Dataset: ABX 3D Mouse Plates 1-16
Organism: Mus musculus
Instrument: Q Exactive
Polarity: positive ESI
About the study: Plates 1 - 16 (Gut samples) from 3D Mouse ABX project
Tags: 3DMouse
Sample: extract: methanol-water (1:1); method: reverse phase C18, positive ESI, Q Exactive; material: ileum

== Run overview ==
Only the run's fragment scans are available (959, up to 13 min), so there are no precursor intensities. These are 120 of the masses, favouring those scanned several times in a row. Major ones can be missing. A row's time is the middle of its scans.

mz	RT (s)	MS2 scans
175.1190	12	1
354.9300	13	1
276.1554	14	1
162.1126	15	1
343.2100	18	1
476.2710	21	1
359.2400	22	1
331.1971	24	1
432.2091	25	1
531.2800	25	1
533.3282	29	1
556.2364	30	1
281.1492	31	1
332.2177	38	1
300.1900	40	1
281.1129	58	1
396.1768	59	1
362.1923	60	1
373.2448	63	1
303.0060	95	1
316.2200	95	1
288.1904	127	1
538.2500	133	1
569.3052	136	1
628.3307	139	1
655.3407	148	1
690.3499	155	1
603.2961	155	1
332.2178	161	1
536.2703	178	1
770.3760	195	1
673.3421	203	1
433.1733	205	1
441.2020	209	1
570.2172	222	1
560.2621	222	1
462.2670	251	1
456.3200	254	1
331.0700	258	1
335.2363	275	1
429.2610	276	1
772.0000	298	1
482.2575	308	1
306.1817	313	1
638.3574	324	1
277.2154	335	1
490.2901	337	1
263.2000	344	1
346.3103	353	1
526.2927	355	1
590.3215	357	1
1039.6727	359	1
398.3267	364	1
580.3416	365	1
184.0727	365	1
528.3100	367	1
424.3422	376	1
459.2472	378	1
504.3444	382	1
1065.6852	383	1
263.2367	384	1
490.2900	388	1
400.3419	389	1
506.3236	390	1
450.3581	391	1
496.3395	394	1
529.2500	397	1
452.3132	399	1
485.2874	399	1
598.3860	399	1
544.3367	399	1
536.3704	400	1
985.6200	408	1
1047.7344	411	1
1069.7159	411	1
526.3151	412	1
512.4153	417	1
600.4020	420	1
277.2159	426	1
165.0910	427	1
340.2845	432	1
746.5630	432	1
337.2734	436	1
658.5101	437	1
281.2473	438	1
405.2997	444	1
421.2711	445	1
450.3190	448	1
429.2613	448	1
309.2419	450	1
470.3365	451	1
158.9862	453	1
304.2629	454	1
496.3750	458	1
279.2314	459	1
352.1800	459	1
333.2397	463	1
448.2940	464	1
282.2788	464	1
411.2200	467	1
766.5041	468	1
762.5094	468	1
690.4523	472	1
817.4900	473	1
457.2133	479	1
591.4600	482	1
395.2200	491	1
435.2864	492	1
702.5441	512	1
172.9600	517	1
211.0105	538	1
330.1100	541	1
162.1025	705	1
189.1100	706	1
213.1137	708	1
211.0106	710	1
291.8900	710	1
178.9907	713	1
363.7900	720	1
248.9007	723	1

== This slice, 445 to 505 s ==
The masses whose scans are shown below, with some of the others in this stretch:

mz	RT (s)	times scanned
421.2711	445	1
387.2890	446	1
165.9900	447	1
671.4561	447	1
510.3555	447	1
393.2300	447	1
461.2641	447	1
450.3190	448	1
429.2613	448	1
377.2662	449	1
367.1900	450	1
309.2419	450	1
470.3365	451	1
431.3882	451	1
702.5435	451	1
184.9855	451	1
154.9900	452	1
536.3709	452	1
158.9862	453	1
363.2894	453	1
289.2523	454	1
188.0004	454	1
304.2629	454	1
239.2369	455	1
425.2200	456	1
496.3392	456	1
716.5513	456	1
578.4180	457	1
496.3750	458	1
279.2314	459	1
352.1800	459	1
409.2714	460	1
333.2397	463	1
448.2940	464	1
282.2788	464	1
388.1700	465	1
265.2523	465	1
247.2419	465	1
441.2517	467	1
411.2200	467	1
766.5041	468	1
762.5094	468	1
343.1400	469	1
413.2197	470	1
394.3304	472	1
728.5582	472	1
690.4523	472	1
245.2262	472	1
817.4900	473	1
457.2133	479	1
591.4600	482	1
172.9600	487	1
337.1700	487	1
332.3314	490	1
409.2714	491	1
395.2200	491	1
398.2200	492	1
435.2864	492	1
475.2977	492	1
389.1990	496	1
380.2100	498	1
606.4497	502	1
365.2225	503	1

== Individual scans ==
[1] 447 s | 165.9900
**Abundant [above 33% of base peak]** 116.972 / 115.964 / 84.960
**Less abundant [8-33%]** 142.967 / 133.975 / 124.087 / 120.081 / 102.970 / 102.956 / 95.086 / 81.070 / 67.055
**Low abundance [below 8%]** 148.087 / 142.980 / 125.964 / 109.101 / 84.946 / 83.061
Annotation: Reads as inorganic or metal-containing ion. (p = 0.80)

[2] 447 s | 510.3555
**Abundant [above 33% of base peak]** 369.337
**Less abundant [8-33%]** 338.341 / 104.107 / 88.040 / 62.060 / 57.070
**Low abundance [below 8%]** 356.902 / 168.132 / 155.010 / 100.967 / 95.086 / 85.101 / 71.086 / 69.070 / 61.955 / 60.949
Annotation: lysophosphatidylethanolamine; LPE 20:0; C25H52NO7P; [M+H]+.
Peaks: 57.070 C4H9+; 62.060 C2H8NO+; 69.070 C5H9+; 71.086 C5H11+; 85.101 C6H13+; 88.040 C3H6NO2+; 95.086 C7H11+; 155.010 C3H8O5P+; 338.341 C22H44NO+; 369.337 C23H45O3+

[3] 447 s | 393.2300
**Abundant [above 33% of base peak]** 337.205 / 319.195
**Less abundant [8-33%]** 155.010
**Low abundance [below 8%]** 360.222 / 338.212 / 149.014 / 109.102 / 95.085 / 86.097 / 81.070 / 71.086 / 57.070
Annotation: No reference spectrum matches. No confident formula. Low-mass fragments fit 81.070 C6H9+, 57.070 C4H9+.

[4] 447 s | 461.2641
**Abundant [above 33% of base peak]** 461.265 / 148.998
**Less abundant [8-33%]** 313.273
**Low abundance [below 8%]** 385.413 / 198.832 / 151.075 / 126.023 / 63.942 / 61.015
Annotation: Tentatively CCCCCCCCCCCCCCCC(=O)OCC(O)COP(=O)(O)OCC or a related isomer (C21H43O7P, [M+Na]+). This scan alone may not settle the call. (p = 0.50).
Chance of each structure for C21H43O7P [M+Na]+: CCCCCCCCCCCCCCCC(=O)OCC(O)COP(=O)(O)OCC (0.31); CCCCCCCCCCCCCCCC(=O)OCC(O)COP(=O)(OC)OC (0.09); not listed (0.60)
Peaks: 148.998 C2H7NaO4P+; 151.075 C9H11O2+; 461.265 C21H43NaO7P+ precursor

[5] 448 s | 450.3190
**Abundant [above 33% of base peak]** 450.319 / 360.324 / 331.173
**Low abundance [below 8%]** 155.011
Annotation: Best ion formula, uncertain: C24H45NNaO5+. This scan alone may not settle the call.

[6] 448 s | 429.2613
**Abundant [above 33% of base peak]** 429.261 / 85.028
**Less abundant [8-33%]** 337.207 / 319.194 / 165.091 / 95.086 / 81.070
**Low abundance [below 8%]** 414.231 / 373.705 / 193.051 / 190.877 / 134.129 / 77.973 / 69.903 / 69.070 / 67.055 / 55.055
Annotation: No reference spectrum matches. No confident formula. Low-mass fragments fit 165.091 C10H13O2+, 134.129 C5H16N3O+, 95.086 C7H11+, 85.028 C4H5O2+, 81.070 C6H9+, 69.070 C5H9+, 67.055 C5H7+, 55.055 C4H7+.

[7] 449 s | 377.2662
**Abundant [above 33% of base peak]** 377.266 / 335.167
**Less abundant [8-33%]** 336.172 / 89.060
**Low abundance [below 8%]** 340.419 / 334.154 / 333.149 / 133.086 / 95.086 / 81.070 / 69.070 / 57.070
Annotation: Ion formula C21H38NaO4+; adduct and structure open. This ion alone may not settle the call.

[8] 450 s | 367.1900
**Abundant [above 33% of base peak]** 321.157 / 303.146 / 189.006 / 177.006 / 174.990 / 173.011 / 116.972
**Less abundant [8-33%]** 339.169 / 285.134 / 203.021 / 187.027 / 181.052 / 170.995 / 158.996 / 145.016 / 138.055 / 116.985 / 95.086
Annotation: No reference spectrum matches. No confident formula. Low-mass fragments fit 138.055 C7H8NO2+, 95.086 C7H11+.

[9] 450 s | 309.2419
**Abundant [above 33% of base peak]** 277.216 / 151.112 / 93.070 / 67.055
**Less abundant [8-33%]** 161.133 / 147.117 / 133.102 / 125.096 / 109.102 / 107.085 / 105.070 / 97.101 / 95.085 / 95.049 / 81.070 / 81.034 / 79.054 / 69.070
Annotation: Likely the lipid FA 18:3;O methyl ester (C19H32O3, [M+H]+). (p = 0.75).
Peaks: 67.055 C5H7+; 69.070 C5H9+; 79.054 C6H7+; 81.034 C5H5O+; 81.070 C6H9+; 93.070 C7H9+; 95.049 C6H7O+; 95.085 C7H11+; 97.101 C7H13+; 105.070 C8H9+; 107.085 C8H11+; 109.102 C8H13+; 125.096 C8H13O+; 133.102 C10H13+; 147.117 C11H15+; 151.112 C10H15O+; 161.133 C12H17+; 277.216 C18H29O2+

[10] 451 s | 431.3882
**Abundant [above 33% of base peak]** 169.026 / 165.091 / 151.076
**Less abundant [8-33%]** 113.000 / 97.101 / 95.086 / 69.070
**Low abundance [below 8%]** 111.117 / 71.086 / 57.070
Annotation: Ion formula C29H51O2+; adduct and structure open. (p = 1.00).
Chance of each structure for C29H50O2 [M+H]+: alpha-Tocopherol, Cc1c(C)c2c(c(C)c1O)CCC(C)(CCCC(C)CCCC(C)CCCC(C)C)O2 (0.08); CCc1c(O)cc(C)c2c1CCC(C)(CCCC(C)CCCC(C)CCCC(C)C)O2 (0.04); CC1=C(C)C(=O)C(CCC(C)(C)CCCC(C)CCCC(C)CCCC(C)C)=CC1=O (in silico) (0.03); not listed (0.85)
Peaks: 57.070 C4H9+; 69.070 C5H9+; 71.086 C5H11+; 95.086 C7H11+; 97.101 C7H13+; 111.117 C8H15+; 151.076 C9H11O2+; 165.091 C10H13O2+

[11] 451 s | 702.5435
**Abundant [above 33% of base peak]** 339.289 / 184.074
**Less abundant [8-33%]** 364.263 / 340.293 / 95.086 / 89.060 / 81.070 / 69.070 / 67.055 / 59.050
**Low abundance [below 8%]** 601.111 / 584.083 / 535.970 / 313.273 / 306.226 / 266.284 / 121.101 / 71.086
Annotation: Ion formula C39H77NO7P+; adduct and structure open. (p = 1.00).
Peaks: 59.050 C3H7O+; 67.055 C5H7+; 69.070 C5H9+; 71.086 C5H11+; 81.070 C6H9+; 95.086 C7H11+; 121.101 C9H13+; 184.074 C5H15NO4P+; 266.284 C18H36N+; 313.273 C19H37O3+; 339.289 C21H39O3+; 364.263 C25H34NO+

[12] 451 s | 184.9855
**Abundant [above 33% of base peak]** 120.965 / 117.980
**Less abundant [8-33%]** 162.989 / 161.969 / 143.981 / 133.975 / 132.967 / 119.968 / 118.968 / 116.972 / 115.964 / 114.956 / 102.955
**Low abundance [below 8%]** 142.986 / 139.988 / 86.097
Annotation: Reads as inorganic or metal-containing ion. This scan alone may not settle the call. (p = 0.78)

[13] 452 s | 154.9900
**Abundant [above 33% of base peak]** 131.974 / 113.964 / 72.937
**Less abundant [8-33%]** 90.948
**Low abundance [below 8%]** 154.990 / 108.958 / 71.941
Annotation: Reads as inorganic or metal-containing ion. (p = 0.80)

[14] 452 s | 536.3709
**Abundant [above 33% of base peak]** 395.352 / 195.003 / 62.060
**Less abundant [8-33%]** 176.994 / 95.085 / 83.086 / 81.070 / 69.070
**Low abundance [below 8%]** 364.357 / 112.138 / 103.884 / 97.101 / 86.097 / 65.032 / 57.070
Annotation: Fragments are those of a lysophosphatidylethanolamine. Mass fits LPE 22:1, C27H54NO7P, as [M+H]+.
Peaks: 57.070 C4H9+; 62.060 C2H8NO+; 69.070 C5H9+; 81.070 C6H9+; 83.086 C6H11+; 95.085 C7H11+; 97.101 C7H13+; 364.357 C24H46NO+; 395.352 C25H47O3+

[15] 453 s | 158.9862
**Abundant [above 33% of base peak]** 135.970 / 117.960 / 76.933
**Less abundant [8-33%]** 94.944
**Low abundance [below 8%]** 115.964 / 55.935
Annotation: Reads as inorganic or metal-containing ion. (p = 0.80)

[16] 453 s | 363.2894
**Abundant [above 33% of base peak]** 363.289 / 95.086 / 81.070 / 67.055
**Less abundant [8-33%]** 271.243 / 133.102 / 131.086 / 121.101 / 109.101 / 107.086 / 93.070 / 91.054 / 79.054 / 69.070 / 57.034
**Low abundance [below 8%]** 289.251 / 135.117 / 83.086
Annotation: Ion formula C23H39O3+; adduct and structure open. (p = 1.00).
Peaks: 57.034 C3H5O+; 67.055 C5H7+; 69.070 C5H9+; 79.054 C6H7+; 81.070 C6H9+; 83.086 C6H11+; 91.054 C7H7+; 93.070 C7H9+; 95.086 C7H11+; 107.086 C8H11+; 109.101 C8H13+; 121.101 C9H13+; 131.086 C10H11+; 133.102 C10H13+; 135.117 C10H15+; 271.243 C20H31+; 363.289 C23H39O3+ precursor

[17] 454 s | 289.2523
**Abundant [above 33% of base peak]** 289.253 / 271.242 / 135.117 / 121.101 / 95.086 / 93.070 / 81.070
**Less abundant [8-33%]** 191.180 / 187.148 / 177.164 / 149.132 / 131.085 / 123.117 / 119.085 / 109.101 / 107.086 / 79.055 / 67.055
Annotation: Likely formula C20H34O2 ([M+H-H2O]+, ion C20H33O+). (p = 0.83). Likely class: Fatty Acyls.
Peaks: 67.055 C5H7+; 79.055 C6H7+; 81.070 C6H9+; 93.070 C7H9+; 95.086 C7H11+; 107.086 C8H11+; 109.101 C8H13+; 119.085 C9H11+; 121.101 C9H13+; 123.117 C9H15+; 131.085 C10H11+; 135.117 C10H15+; 149.132 C11H17+; 177.164 C13H21+; 187.148 C14H19+; 191.180 C14H23+; 271.242 C20H31+; 289.253 C20H33O+ precursor

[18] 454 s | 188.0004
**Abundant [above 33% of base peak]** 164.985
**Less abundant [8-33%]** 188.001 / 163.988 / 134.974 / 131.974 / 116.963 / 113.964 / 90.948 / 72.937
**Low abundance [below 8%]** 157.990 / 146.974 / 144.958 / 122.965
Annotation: Reads as inorganic or metal-containing ion. (p = 0.80)

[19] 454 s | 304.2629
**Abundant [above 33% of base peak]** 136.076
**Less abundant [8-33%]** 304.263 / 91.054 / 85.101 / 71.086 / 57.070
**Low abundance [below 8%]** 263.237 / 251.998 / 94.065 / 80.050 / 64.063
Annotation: Ion formula C20H34NO+; adduct and structure open. (p = 0.99).
Peaks: 57.070 C4H9+; 71.086 C5H11+; 80.050 C5H6N+; 85.101 C6H13+; 91.054 C7H7+; 94.065 C6H8N+; 136.076 C8H10NO+; 263.237 C18H31O+; 304.263 C20H34NO+ precursor

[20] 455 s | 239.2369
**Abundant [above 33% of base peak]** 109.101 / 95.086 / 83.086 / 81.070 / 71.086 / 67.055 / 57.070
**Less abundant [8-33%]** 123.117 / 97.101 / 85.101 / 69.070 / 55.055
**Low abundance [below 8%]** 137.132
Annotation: Ion formula C16H31O+; adduct and structure open. (p = 1.00).
Peaks: 55.055 C4H7+; 57.070 C4H9+; 67.055 C5H7+; 69.070 C5H9+; 71.086 C5H11+; 81.070 C6H9+; 83.086 C6H11+; 85.101 C6H13+; 95.086 C7H11+; 97.101 C7H13+; 109.101 C8H13+; 123.117 C9H15+; 137.132 C10H17+

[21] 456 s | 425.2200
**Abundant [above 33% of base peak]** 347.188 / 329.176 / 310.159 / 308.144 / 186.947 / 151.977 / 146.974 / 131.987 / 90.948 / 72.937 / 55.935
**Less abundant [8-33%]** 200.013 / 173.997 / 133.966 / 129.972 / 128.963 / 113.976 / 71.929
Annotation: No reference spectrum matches. No confident formula.

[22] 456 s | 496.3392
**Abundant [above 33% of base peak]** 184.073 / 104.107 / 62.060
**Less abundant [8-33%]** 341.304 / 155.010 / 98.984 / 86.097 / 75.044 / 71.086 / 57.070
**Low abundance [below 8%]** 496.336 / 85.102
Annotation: Fragments are those of a lysophosphatidylcholine. Mass fits LPC 16:0, C24H50NO7P, as [M+H]+.
Peaks: 57.070 C4H9+; 62.060 C2H8NO+; 71.086 C5H11+; 75.044 C3H7O2+; 85.102 C6H13+; 86.097 C5H12N+; 98.984 H4O4P+; 104.107 C5H14NO+; 155.010 C3H8O5P+; 184.073 C5H15NO4P+; 496.336 C24H51NO7P+ precursor

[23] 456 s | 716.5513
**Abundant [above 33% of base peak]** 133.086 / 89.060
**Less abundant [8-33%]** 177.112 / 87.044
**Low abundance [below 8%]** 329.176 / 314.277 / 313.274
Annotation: Likely formula C36H74O12 ([M+NH4]+, ion C36H78NO12+). (p = 0.74).
Chance of each structure for C36H74O12 [M+NH4]+: CCCCCCCCCCCCCCOCCOCCOCCOCCOCCOCCOCCOCCOCCOCCOCCO (0.46); not listed (0.54)
Peaks: 87.044 C4H7O2+; 89.060 C4H9O2+; 133.086 C6H13O3+; 177.112 C8H17O4+; 313.274 C19H37O3+; 329.176 C20H25O4+

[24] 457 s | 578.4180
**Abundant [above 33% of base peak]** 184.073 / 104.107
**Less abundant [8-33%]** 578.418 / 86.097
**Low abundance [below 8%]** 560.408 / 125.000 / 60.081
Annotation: LPC 22:1, C30H60NO7P, [M+H]+; lysophosphatidylcholine by its class-specific fragments.
Peaks: 60.081 C3H10N+; 86.097 C5H12N+; 104.107 C5H14NO+; 125.000 C2H6O4P+; 184.073 C5H15NO4P+; 560.408 C30H59NO6P+; 578.418 C30H61NO7P+ precursor

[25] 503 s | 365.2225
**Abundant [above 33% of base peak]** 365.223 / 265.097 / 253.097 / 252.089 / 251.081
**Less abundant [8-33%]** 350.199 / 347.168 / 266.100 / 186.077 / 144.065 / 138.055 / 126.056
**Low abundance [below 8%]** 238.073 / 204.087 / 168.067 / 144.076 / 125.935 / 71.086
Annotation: Likely formula C23H28N2O2 ([M+H]+, ion C23H29N2O2+). (p = 0.94).
Chance of each structure for C23H28N2O2 [M+H]+: 1-(methylamino)-4-(octylamino)anthracene-9,10-dione, CCCCCCCCNc1ccc(NC)c2c1C(=O)c1ccccc1C2=O (0.47); 1-(2-ethylhexylamino)-4-(methylamino)anthracene-9,10-dione, CCCCC(CC)CNc1ccc(NC)c2c1C(=O)c1ccccc1C2=O (0.18); not listed (0.35)
Peaks: 71.086 C5H11+; 126.056 C6H8NO2+; 138.055 C7H8NO2+; 251.081 C15H11N2O2+; 252.089 C15H12N2O2+•; 253.097 C15H13N2O2+; 265.097 C16H13N2O2+; 350.199 C22H26N2O2+•; 365.223 C23H29N2O2+ precursor

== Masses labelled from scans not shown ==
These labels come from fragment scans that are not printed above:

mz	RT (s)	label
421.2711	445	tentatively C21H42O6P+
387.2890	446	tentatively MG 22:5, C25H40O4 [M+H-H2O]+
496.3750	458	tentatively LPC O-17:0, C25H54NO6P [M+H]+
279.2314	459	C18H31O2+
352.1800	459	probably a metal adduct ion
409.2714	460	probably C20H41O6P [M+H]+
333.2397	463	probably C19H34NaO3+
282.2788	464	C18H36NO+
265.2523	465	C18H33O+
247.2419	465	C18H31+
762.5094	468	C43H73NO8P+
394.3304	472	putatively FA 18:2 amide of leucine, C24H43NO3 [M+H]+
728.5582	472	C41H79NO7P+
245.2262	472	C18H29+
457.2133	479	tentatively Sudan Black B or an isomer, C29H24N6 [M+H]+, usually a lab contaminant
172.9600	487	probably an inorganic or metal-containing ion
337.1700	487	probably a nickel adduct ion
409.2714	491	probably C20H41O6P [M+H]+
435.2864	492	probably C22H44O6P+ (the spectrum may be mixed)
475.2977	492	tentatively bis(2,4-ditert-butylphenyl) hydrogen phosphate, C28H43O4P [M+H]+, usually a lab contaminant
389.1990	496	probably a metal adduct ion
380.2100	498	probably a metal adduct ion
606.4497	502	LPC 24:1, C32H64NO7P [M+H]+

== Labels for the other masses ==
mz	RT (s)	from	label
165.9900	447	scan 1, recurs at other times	probably an inorganic or metal-containing ion (perhaps background, or a peak's tail)
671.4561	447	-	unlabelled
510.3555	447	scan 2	LPE 20:0, C25H52NO7P [M+H]+
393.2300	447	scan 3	unlabelled
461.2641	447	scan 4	tentatively CCCCCCCCCCCCCCCC(=O)OCC(O)COP(=O)(O)OCC or an isomer, C21H43O7P [M+Na]+
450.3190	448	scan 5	tentatively C24H45NNaO5+
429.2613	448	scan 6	unlabelled
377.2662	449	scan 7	probably C21H38NaO4+
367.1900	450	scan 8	unlabelled
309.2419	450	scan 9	likely FA 18:3;O methyl ester, C19H32O3 [M+H]+
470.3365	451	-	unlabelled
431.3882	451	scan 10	C29H51O2+
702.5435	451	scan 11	C39H77NO7P+
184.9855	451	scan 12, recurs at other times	probably an inorganic or metal-containing ion (perhaps background, or a peak's tail)
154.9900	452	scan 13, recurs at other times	probably an inorganic or metal-containing ion (perhaps background, or a peak's tail)
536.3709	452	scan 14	LPE 22:1, C27H54NO7P [M+H]+
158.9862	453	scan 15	probably an inorganic or metal-containing ion
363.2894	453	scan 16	C23H39O3+
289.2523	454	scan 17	probably C20H34O2 [M+H-H2O]+
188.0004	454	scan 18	probably an inorganic or metal-containing ion
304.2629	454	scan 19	C20H34NO+
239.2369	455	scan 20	C16H31O+
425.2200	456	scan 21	unlabelled
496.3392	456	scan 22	LPC 16:0, C24H50NO7P [M+H]+
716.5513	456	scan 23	probably C36H74O12 [M+NH4]+
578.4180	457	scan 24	LPC 22:1, C30H60NO7P [M+H]+
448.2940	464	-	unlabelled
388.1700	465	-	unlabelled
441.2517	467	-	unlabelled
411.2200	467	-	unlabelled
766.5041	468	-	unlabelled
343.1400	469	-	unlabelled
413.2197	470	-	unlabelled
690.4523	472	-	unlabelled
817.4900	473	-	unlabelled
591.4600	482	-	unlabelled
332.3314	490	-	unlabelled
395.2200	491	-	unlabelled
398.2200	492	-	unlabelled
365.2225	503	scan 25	probably C23H28N2O2 [M+H]+